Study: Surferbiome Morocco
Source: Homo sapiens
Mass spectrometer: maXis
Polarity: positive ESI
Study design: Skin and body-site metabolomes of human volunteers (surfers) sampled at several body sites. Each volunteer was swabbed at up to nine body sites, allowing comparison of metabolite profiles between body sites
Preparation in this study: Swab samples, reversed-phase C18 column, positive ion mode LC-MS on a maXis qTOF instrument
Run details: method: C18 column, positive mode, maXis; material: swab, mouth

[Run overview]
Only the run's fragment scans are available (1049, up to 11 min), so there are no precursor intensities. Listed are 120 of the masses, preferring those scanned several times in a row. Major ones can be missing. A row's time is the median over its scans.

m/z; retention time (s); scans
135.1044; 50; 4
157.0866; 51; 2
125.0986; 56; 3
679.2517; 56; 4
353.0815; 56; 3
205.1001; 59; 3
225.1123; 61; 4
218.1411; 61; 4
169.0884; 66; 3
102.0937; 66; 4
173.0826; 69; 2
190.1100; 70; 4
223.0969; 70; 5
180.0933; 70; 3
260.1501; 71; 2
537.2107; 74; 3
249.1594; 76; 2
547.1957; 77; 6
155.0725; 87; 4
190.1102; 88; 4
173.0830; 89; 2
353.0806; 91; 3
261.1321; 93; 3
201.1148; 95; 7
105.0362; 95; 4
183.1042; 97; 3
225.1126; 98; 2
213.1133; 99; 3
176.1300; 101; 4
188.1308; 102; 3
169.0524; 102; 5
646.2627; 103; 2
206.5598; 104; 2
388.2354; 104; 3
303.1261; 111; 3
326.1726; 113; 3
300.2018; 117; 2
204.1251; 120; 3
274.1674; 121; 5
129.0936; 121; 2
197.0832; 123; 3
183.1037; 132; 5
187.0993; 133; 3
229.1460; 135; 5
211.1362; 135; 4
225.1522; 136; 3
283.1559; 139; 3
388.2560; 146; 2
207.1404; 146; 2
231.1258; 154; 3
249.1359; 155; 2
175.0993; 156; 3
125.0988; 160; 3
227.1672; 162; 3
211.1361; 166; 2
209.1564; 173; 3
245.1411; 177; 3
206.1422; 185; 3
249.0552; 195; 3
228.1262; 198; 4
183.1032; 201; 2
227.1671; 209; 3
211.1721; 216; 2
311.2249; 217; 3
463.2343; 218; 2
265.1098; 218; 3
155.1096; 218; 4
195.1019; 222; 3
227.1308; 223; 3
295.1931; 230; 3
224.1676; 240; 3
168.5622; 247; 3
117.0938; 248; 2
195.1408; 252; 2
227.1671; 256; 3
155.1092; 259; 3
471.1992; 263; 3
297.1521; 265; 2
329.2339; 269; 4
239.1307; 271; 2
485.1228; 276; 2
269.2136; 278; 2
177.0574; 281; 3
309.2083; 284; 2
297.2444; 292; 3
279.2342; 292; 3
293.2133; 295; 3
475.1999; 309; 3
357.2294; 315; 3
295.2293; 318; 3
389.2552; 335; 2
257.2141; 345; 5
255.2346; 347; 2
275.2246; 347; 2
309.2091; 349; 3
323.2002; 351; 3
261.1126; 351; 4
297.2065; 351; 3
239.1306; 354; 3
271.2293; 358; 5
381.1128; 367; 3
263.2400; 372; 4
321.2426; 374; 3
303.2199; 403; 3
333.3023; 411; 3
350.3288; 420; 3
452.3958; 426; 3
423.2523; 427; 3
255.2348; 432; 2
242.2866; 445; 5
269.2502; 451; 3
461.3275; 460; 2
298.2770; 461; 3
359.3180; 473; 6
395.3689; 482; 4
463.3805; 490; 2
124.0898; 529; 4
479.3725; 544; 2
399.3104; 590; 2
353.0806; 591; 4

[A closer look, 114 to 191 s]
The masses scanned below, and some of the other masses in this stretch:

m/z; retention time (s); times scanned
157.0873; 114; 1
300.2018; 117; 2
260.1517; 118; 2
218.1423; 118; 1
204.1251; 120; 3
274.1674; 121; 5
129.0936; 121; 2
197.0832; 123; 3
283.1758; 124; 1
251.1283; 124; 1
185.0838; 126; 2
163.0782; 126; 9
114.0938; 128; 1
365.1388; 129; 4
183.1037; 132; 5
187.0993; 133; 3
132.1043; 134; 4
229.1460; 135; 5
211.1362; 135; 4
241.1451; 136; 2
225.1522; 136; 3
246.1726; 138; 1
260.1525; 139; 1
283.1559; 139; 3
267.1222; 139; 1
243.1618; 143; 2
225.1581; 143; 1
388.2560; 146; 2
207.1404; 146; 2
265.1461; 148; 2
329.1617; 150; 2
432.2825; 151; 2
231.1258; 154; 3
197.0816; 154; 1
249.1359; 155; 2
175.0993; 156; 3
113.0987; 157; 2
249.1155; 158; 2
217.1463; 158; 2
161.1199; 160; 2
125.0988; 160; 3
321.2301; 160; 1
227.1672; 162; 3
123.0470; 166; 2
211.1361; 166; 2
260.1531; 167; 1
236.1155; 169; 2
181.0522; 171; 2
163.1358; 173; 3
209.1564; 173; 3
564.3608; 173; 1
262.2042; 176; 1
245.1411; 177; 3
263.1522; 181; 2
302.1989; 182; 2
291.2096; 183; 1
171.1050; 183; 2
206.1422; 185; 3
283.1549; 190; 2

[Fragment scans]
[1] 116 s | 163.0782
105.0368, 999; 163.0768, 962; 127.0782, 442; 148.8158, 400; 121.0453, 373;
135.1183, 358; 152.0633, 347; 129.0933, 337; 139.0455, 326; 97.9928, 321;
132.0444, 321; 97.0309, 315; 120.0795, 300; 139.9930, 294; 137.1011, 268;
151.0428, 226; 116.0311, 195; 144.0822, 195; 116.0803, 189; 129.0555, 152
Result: By mass alone: 97.0309 C5H5O2+.

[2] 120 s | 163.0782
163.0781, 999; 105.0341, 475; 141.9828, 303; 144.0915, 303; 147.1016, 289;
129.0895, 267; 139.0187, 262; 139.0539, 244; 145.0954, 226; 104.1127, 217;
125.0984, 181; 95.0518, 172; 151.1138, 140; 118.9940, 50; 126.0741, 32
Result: Ion formula probably C10H11O2+. This scan alone may not settle the call. Much of the strong signal is not assigned to this ion.

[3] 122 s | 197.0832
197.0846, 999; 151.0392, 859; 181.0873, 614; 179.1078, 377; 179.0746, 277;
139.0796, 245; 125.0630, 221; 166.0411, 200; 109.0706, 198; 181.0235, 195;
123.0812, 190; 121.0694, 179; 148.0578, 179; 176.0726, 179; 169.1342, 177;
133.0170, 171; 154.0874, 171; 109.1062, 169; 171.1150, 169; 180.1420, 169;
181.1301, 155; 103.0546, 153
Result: Ion formula probably C10H13O4+.

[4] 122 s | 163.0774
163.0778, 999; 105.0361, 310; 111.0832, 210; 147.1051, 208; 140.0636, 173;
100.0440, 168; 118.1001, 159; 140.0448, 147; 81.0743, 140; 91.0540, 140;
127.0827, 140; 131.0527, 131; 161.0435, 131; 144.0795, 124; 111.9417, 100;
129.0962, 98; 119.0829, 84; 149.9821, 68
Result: The ion is C10H11O2+. This scan alone may not settle the call. Much of the strong signal is not assigned to this ion.

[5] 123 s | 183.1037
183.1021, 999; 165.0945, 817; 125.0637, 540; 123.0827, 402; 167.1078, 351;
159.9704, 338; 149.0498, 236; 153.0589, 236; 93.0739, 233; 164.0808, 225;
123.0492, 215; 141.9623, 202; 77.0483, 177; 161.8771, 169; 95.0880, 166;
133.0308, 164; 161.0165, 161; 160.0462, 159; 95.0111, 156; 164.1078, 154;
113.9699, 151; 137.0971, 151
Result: Ion formula probably C10H15O3+. This scan alone may not settle the call.

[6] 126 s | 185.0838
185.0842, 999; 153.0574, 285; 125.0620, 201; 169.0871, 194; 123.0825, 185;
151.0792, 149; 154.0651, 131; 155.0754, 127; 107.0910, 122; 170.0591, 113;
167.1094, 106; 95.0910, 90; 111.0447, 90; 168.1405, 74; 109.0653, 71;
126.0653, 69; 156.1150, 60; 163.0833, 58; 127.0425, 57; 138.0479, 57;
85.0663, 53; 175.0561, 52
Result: The ion is C9H13O4+. This scan alone may not settle the call.

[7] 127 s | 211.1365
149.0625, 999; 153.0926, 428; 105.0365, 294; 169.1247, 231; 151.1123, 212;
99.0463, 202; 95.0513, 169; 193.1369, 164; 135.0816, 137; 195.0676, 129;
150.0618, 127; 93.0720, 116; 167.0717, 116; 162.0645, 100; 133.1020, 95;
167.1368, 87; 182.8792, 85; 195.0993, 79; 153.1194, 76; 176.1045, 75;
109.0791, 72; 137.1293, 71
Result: Ion C12H19O3+, likely [M+H]+ of C12H18O3; structure open. This scan alone may not settle the call. Confidence 0.76.
Peaks:
- 169.1247 C10H17O2+ loss of C2H2O
- 167.0717 C9H11O3+ loss of C3H8
- 153.0926 C9H13O2+ loss of C3H6O
- 151.1123 C10H15O+ loss of C2H4O2
- 149.0625 C9H9O2+
- 135.0816 C9H11O+ loss of C3H8O2
- 133.1020 C10H13+ loss of C2H6O3
- 99.0463 C5H7O2+
- 95.0513 C6H7O+
- 93.0720 C7H9+

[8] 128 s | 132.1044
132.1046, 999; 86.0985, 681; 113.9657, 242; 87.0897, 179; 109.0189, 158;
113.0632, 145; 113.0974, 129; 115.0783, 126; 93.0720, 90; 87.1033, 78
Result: Neutral losses: NH3 to 115.0783, CH2O2 to 86.0985. By mass alone: 86.0985 C5H12N+. Commonly read as 86.0985 (leucine or isoleucine immonium), though other structures fit.

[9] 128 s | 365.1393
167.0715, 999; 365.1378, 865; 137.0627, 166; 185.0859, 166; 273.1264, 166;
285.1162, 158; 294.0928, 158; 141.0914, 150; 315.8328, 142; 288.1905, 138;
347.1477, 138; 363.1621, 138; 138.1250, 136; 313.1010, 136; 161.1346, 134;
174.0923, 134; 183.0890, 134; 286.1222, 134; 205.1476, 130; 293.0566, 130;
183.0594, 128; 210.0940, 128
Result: Ion formula probably C20H22NaO5+. This ion alone may not settle the call. Much of the strong signal is not assigned to this ion.

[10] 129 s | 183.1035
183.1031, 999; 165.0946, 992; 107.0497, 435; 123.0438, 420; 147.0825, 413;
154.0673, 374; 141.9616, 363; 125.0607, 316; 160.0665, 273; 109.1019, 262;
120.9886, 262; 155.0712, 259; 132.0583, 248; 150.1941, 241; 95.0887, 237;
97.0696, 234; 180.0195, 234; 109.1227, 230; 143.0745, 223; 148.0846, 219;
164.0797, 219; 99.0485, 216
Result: Ion C10H15O3+, likely [M+H]+ of C10H14O3; structure open.

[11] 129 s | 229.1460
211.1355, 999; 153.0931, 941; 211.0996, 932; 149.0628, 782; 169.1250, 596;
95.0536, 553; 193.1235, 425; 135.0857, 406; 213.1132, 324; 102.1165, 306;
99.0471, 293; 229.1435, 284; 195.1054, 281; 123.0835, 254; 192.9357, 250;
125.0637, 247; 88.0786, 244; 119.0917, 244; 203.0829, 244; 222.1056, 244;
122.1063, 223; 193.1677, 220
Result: Ion formula probably C12H21O4+. Much of the strong signal is not assigned to this ion.

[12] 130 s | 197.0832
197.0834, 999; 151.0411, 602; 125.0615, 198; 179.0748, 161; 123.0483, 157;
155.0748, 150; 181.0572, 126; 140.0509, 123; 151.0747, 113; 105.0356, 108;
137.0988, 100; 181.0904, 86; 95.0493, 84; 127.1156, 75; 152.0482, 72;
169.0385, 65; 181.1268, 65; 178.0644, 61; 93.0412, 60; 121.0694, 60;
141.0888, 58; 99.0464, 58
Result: Ion formula probably C10H13O4+. Confidence 0.90.
Peaks:
- 197.0834 C10H13O4+ precursor
- 151.0411 C8H7O3+ loss of C2H6O
- 125.0615 C7H9O2+ loss of C3H4O2
- 105.0356 C7H5O+ loss of C3H8O3
- 99.0464 C5H7O2+ loss of C5H6O2
- 95.0493 C6H7O+

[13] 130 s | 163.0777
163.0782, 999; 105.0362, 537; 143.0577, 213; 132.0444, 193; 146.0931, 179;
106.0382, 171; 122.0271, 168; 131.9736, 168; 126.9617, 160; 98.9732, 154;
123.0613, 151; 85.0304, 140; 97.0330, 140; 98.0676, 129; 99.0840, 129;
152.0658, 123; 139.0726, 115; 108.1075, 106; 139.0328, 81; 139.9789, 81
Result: Ion formula probably C10H11O2+. This scan alone may not settle the call. Much of the strong signal is not assigned to this ion.

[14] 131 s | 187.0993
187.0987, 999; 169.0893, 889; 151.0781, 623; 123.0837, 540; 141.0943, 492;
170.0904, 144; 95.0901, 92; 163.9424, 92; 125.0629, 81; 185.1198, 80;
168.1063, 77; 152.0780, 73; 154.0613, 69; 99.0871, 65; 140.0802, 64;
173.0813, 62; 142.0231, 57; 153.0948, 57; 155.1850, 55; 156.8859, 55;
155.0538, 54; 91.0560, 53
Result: Ion C9H15O4+, likely [M+H]+ of C9H14O4; structure open.

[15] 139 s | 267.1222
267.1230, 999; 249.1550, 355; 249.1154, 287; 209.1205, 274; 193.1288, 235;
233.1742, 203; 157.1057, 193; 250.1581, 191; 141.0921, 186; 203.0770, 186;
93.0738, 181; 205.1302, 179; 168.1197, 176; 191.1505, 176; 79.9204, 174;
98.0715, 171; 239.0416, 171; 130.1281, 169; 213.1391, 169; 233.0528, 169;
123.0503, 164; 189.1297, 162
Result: Ion formula probably C12H20NaO5+. The call may need more than this one scan. Much of the strong signal is not assigned to this ion.

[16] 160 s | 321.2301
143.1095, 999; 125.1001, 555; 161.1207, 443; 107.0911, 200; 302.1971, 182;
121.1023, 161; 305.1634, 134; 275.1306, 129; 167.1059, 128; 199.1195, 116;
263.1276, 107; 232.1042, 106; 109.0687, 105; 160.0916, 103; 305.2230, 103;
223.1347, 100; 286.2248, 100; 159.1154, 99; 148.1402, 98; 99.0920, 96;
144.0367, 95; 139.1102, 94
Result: The ion is C16H33O6+. This scan alone may not settle the call. Much of the strong signal is not assigned to this ion.

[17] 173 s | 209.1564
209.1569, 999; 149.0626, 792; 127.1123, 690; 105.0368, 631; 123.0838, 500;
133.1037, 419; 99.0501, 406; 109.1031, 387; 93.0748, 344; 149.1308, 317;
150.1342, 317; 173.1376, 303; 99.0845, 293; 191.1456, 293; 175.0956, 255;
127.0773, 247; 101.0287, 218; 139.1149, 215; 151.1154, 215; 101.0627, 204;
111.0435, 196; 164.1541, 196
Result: Ion formula probably C13H21O2+. Much of the strong signal is not assigned to this ion.

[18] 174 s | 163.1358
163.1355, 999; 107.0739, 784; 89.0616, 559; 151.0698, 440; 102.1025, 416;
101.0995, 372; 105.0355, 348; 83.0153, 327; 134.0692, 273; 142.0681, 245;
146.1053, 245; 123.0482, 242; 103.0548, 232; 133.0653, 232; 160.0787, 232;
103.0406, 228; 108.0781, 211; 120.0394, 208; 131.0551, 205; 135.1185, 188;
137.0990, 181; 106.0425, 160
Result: The ion is C8H19O3+. This scan alone may not settle the call. Much of the strong signal is not assigned to this ion.

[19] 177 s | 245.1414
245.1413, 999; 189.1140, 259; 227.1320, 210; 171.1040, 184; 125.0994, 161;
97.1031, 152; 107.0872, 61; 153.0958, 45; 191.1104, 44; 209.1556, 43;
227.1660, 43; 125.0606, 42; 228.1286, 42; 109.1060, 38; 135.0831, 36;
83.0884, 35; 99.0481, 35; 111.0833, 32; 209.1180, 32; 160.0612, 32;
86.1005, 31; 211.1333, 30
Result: The ion is C12H21O5+. Confidence 0.96.
Peaks:
- 245.1413 C12H21O5+ precursor
- 227.1320 C12H19O4+ loss of H2O
- 209.1180 C12H17O3+ loss of 2 H2O
- 191.1104 C12H15O2+ loss of 3 H2O
- 189.1140 C9H17O4+ loss of C3H4O
- 171.1040 C9H15O3+ loss of C3H6O2
- 135.0831 C9H11O+
- 125.0606 C7H9O2+
- 107.0872 C8H11+
- 97.1031 C7H13+

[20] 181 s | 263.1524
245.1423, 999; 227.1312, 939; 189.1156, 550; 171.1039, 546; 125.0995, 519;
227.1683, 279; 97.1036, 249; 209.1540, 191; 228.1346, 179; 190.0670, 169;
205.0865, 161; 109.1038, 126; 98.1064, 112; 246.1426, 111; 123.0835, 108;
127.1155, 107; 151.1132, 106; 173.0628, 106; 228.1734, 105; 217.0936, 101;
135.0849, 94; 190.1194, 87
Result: A weak lead: MG 9:1;O2, C12H22O6, [M+H]+. Confidence 0.56.
Peaks:
- 245.1423 C12H21O5+ loss of H2O
- 227.1312 C12H19O4+ loss of 2 H2O
- 189.1156 C9H17O4+ loss of C3H6O2
- 171.1039 C9H15O3+ loss of C3H8O3
- 151.1132 C10H15O+
- 109.1038 C8H13+
- 97.1036 C7H13+

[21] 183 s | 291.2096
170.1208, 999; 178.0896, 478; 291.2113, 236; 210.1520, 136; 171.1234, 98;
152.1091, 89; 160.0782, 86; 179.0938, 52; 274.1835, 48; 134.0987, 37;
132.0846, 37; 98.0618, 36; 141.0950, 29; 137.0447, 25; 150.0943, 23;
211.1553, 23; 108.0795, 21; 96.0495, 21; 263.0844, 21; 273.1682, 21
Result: Ion formula probably C17H27N2O2+. Confidence 0.81.
Peaks:
- 291.2113 C17H27N2O2+ precursor
- 274.1835 C17H24NO2+ loss of NH3
- 210.1520 C12H20NO2+ loss of C5H7N
- 178.0896 C10H12NO2+
- 170.1208 C9H16NO2+
- 160.0782 C10H10NO+
- 152.1091 C9H14NO+

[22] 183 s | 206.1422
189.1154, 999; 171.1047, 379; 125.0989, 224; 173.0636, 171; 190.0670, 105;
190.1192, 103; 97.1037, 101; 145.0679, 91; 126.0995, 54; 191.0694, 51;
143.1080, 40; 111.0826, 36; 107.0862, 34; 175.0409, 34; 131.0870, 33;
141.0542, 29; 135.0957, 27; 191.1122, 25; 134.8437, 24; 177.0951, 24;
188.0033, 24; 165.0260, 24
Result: [M+NH4]+ of C9H16O4, probably Azelaic acid, O=C(O)CCCCCCCC(=O)O. This scan alone may not settle the call. Confidence 0.77.
Ranked candidates for C9H16O4 [M+NH4]+:
- 77% Azelaic acid, O=C(O)CCCCCCCC(=O)O
- 23% not listed
Peaks:
- 189.1154 C9H17O4+ loss of NH3
- 171.1047 C9H15O3+ loss of H2O + NH3
- 97.1037 C7H13+

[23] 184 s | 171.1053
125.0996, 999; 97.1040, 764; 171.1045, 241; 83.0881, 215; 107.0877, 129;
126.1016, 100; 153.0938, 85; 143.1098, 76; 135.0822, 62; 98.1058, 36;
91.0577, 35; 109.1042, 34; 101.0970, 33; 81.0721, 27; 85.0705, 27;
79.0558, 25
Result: Comes out with scan 22, and together they fit one molecule, C9H16O4, as [M+NH4]+ there and [M+H-H2O]+ here. From this scan alone: Neutral losses: CH2O2 to 125.0996, C2H2O3 to 97.1040. By mass alone: 107.0877 C8H11+.

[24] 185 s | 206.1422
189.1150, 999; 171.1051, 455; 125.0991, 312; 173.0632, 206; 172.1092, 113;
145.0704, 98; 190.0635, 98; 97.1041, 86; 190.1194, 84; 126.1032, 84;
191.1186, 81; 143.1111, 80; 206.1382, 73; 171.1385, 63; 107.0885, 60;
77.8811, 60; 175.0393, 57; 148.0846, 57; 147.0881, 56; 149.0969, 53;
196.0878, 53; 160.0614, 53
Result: The ion is C9H20NO4+. This scan alone may not settle the call.

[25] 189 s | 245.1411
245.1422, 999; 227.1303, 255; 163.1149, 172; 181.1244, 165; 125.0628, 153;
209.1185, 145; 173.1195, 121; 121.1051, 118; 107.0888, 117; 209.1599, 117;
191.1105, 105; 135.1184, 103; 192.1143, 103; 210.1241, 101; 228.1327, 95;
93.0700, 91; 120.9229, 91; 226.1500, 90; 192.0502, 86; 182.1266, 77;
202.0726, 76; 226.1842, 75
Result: Appears at about the same time as scan 20, and the two masses fit one molecule, C12H22O6, as [M+H]+ there and [M+H-H2O]+ here. That would make the ion C12H21O5+.

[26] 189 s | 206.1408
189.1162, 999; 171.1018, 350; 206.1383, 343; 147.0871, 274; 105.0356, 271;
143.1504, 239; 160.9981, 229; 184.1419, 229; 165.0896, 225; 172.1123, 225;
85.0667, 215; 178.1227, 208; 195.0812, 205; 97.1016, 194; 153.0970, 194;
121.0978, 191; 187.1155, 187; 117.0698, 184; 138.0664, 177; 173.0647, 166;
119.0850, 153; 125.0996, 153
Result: The ion is C9H20NO4+. This scan alone may not settle the call.

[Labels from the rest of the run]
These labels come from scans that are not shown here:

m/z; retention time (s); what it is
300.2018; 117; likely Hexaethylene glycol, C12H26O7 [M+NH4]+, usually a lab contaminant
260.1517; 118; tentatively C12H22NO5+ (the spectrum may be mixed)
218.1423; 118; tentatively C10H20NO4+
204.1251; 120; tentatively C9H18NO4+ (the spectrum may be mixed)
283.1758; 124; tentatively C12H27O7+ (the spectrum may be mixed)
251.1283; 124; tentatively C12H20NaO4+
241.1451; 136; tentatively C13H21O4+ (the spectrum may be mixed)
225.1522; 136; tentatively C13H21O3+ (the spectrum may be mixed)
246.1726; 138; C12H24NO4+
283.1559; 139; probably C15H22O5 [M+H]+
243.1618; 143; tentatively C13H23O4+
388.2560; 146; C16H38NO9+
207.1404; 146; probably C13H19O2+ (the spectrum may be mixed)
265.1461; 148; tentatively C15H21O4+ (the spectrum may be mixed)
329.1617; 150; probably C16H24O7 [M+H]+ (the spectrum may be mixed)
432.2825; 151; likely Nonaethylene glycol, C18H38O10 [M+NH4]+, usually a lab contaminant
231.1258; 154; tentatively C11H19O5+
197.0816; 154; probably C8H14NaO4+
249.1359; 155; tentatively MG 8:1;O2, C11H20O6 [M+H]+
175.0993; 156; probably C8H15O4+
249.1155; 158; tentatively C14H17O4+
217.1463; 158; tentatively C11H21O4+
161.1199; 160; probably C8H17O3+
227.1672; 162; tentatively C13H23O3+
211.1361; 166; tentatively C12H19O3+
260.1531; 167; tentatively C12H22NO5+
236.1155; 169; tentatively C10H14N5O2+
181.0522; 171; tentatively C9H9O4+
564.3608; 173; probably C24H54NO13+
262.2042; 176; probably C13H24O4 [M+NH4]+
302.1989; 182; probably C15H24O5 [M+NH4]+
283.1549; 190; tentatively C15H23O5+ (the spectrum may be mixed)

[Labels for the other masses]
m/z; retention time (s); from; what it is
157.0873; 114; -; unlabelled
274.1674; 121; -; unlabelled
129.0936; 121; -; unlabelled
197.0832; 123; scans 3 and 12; tentatively C10H13O4+
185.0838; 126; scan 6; probably C9H13O4+
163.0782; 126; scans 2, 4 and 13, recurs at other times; tentatively C10H11O2+ (the spectrum may be mixed) (perhaps background, or a peak's tail)
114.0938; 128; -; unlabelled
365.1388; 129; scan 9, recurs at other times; tentatively C20H22NaO5+ (the spectrum may be mixed) (perhaps background, or a peak's tail)
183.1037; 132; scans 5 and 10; probably C10H14O3 [M+H]+
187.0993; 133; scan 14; probably C9H14O4 [M+H]+
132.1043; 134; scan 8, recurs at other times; unlabelled (perhaps background, or a peak's tail)
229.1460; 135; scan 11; tentatively C12H21O4+ (the spectrum may be mixed)
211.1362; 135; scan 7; probably C12H18O3 [M+H]+
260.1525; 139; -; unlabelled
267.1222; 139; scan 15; tentatively C12H20NaO5+ (the spectrum may be mixed)
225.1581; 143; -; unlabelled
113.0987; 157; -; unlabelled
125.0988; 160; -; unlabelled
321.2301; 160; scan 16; probably C16H33O6+ (the spectrum may be mixed)
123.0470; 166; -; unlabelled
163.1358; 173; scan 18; probably C8H19O3+ (the spectrum may be mixed)
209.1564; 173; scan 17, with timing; probably [M+H-2H2O]+ of the molecule that gives 262.2042 (C13H24O4)
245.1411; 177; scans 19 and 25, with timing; probably [M+H-H2O]+ of the molecule that gives 263.1522 (tentatively MG 9:1;O2)
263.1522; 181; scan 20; tentatively MG 9:1;O2, C12H22O6 [M+H]+
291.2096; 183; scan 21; tentatively C17H27N2O2+
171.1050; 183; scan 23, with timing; probably [M+H-H2O]+ of the molecule that gives 206.1422 (likely Azelaic acid)
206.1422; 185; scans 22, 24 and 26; likely Azelaic acid, C9H16O4 [M+NH4]+

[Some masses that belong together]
- At 176 s, 2 masses probably come from one molecule, C13H24O4: 262.2042 [M+NH4]+ and 209.1564 [M+H-2H2O]+.
- At 181 s, 2 masses probably come from one molecule, tentatively MG 9:1;O2 (C12H22O6): 263.1522 [M+H]+ and 245.1411 [M+H-H2O]+.
- At 185 s, 2 masses probably come from one molecule, likely Azelaic acid (C9H16O4): 206.1422 [M+NH4]+ and 171.1050 [M+H-H2O]+.